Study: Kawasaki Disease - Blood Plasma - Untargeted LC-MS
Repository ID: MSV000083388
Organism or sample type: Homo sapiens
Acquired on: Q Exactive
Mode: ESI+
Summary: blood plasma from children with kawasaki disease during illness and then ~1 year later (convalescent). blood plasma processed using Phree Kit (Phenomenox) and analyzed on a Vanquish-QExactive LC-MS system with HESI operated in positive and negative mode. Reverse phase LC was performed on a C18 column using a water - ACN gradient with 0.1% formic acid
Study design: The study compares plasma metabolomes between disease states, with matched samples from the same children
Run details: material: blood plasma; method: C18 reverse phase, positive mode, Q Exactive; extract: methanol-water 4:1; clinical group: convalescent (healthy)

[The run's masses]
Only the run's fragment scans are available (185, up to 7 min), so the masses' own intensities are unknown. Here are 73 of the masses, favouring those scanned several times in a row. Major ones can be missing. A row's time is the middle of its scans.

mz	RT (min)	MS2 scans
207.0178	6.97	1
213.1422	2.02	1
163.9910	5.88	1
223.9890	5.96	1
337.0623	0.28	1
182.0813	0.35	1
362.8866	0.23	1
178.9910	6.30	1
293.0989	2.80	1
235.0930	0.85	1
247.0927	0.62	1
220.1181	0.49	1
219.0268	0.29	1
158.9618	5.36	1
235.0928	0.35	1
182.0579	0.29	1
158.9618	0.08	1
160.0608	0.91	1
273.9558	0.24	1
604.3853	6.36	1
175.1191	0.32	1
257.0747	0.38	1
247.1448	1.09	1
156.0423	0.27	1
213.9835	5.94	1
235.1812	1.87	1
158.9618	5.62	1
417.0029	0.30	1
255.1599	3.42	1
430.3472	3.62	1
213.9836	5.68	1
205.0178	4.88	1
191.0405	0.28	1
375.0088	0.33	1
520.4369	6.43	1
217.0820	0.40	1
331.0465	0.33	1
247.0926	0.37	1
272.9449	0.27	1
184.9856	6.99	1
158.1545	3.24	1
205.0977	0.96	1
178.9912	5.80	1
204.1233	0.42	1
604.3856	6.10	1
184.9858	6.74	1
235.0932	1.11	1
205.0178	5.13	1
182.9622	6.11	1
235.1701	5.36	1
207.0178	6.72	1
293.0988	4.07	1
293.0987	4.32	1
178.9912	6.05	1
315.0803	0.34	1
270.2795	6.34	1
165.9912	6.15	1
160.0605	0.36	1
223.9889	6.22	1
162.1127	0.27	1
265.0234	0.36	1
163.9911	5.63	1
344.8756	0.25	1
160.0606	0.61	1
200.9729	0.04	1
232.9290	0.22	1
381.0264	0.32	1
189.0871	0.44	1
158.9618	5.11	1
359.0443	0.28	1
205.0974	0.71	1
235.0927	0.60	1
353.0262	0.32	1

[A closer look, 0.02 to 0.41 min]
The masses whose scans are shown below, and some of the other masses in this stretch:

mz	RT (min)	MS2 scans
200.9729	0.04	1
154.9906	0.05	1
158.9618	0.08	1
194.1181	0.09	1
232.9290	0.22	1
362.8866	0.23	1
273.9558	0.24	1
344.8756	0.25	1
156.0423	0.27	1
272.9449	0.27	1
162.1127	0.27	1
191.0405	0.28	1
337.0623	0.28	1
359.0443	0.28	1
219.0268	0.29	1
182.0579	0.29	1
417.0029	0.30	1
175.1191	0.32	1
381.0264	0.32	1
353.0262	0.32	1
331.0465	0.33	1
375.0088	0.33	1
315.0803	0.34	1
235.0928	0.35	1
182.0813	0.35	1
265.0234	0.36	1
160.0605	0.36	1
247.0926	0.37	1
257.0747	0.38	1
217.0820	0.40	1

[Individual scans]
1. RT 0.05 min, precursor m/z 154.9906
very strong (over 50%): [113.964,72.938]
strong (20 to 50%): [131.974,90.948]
Reads as inorganic or metal-containing ion. Confidence 0.80.

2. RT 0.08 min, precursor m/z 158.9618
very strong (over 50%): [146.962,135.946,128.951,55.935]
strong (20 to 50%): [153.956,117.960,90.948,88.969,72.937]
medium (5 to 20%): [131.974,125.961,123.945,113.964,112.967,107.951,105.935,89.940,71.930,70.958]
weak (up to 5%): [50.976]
Reads as salt cluster ion. Confidence 0.80.

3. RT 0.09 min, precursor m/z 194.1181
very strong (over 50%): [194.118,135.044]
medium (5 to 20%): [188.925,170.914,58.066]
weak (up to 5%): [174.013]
Ion C11H16NO2+, likely [M]+ of C11H16NO2; structure open. Confidence 0.78.
Peaks:
- 194.118 precursor
- 135.044 C8H7O2+ (loss of C3H9N)
- 58.066 C3H8N+ (loss of C8H8O2)
Ranked candidates for C11H16NO2 [M]+:
- (4-carboxyphenyl)methyl-trimethylazanium, C[N+](C)(C)Cc1ccc(C(=O)O)cc1 0.48
- (3-carboxyphenyl)methyl-trimethylazanium, C[N+](C)(C)Cc1cccc(C(=O)O)c1 0.03
- not listed 0.49

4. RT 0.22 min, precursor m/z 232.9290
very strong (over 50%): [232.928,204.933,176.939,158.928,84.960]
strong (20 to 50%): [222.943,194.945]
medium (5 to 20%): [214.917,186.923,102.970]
Reads as inorganic or metal-containing ion. Confidence 0.80.

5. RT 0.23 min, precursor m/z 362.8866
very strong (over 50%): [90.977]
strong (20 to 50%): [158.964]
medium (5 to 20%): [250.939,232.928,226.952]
Reads as inorganic or metal-containing ion. Confidence 0.80.

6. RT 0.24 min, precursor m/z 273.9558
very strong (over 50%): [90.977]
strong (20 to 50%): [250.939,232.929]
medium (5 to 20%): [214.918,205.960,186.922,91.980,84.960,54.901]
Reads as inorganic or metal-containing ion. Confidence 0.80.

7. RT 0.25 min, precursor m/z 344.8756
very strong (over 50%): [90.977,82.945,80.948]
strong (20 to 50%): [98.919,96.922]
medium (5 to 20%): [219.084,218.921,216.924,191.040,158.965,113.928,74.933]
Reads as inorganic or metal-containing ion. Confidence 0.80.

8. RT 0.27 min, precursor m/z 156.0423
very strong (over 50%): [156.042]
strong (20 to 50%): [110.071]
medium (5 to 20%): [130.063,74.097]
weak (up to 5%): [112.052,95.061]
Unassigned.

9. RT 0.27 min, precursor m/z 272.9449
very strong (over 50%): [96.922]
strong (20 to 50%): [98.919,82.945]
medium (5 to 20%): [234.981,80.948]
Reads as inorganic or metal-containing ion. Confidence 0.80.

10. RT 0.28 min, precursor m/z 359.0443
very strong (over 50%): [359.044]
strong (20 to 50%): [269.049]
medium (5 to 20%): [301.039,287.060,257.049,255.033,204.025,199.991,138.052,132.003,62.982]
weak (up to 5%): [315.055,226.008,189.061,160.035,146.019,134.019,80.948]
Precursor loses CO2 to 315.055. Candidate ion formulas, none certain: C15H11N4O5S+ 0.12.

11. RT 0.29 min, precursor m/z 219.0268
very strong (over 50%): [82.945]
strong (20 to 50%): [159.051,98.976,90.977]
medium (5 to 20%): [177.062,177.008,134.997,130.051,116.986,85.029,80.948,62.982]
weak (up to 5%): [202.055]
Unknown.

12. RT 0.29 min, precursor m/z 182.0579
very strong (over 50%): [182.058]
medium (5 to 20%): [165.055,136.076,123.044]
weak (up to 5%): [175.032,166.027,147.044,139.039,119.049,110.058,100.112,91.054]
No confident match or formula.

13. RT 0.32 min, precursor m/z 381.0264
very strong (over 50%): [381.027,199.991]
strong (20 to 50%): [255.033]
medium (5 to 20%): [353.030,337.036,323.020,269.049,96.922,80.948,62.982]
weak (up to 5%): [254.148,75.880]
Best ion formula, uncertain: C14H10ClF4N2O4+. Confidence 0.64.
Peaks:
- 381.027 precursor
- 353.030 C13H10ClF4N2O3+ (loss of CO)
- 337.036 C13H10ClF4N2O2+ (loss of CO2)
- 323.020 C12H8ClF4N2O2+ (loss of C2H2O2)
- 269.049 C12H9F2NO4+•
- 255.033 C11H9ClFN2O2+ (loss of C3HF3O2)
Ranked candidates for C14H9ClF4N2O4 [M+H]+:
- flufenpyr, Cc1c(C(F)(F)F)cnn(-c2cc(OCC(=O)O)c(Cl)cc2F)c1=O 0.23
- not listed 0.77

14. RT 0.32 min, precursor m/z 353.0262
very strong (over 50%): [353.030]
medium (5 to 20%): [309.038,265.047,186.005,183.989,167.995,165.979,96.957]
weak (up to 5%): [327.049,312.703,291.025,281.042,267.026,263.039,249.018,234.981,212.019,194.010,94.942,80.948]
Probably not a sample metabolite as such: calcium adduct ion, CaC10H14N2O8Na+. Confidence 0.81.

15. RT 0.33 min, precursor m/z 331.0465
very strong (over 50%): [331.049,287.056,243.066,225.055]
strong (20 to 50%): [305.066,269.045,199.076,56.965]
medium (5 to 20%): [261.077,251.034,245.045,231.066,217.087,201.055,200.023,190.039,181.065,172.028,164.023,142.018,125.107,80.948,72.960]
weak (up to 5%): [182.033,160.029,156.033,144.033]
Precursor loses CO2 to 287.056.

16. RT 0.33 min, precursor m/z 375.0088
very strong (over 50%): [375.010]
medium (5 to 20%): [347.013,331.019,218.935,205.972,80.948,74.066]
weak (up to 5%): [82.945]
Reads as inorganic or metal-containing ion. Confidence 0.80.

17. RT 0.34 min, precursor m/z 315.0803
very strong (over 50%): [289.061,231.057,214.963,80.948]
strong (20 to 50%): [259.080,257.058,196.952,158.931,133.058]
Best ion formula, uncertain: C10H16N2NaO8+. A better scan would help confirm this. Some main peaks are unassigned, so the spectrum may be mixed.

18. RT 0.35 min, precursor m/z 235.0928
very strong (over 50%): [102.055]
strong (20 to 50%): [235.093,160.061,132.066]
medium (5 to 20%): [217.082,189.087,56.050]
[M+H]+ of C8H14N2O6, probably Ethylenediaminetriacetic acid, O=C(O)CNCCN(CC(=O)O)CC(=O)O. Confidence 0.71. Likely class: Carboxylic acids and derivatives.
Peaks:
- 235.093 precursor
- 217.082 C8H13N2O5+ (loss of H2O)
- 189.087 C7H13N2O4+ (loss of CH2O2)
- 160.061 C6H10NO4+ from *CCN(CC(=O)O)CC(=O)O
- 132.066 C5H10NO3+ (loss of C3H5NO3)
- 102.055 C4H8NO2+ from *CCNCC(=O)O
- 56.050 C3H6N+ (loss of C5H9NO6)
Ranked candidates for C8H14N2O6 [M+H]+:
- Ethylenediaminetriacetic acid, O=C(O)CNCCN(CC(=O)O)CC(=O)O 0.71
- not listed 0.29

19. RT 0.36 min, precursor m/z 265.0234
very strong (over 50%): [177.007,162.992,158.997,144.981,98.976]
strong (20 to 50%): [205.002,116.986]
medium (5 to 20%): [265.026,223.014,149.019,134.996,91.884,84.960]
Probably not a sample metabolite as such: calcium adduct ion, CaC7H13O8+. Confidence 0.92.

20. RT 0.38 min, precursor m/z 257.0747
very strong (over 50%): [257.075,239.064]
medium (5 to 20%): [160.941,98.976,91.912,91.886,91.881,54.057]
Elutes with scan 18, and together they fit one molecule, C8H14N2O6, as [M+H]+ there and [M+Na]+ here. So this ion is probably C8H14N2NaO6+.

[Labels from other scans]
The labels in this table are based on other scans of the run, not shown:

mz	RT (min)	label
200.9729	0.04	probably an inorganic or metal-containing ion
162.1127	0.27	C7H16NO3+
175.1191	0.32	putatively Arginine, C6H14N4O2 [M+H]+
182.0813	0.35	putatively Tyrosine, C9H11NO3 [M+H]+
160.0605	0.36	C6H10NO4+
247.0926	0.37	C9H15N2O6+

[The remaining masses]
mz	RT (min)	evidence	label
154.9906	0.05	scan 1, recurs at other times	probably an inorganic or metal-containing ion (perhaps background, or a peak's tail)
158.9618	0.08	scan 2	probably a salt cluster ion
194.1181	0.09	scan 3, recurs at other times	probably C11H16NO2 [M]+ (perhaps background, or a peak's tail)
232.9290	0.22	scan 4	probably an inorganic or metal-containing ion
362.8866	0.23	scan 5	probably an inorganic or metal-containing ion
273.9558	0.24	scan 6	probably an inorganic or metal-containing ion
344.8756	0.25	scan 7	probably an inorganic or metal-containing ion
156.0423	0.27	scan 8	unknown
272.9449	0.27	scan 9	probably an inorganic or metal-containing ion
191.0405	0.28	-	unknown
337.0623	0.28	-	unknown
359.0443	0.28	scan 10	unknown
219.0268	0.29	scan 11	unknown
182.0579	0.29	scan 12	unknown
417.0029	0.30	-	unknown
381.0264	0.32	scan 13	tentatively C14H10ClF4N2O4+
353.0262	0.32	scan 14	probably a calcium adduct ion
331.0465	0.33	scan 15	unknown
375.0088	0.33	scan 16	probably an inorganic or metal-containing ion
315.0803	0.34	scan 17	tentatively C10H16N2NaO8+ (the spectrum may be mixed)
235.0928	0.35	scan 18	likely Ethylenediaminetriacetic acid, C8H14N2O6 [M+H]+
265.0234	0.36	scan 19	probably a calcium adduct ion
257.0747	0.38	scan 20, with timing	probably [M+Na]+ of the molecule that gives 235.0928 (likely Ethylenediaminetriacetic acid)
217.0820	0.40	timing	probably [M+H-H2O]+ of the molecule that gives 235.0928 (likely Ethylenediaminetriacetic acid)

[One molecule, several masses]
- At 0.35 min, 3 masses probably come from one molecule, likely Ethylenediaminetriacetic acid (C8H14N2O6): 235.0928 [M+H]+, 257.0747 [M+Na]+ and 217.0820 [M+H-H2O]+.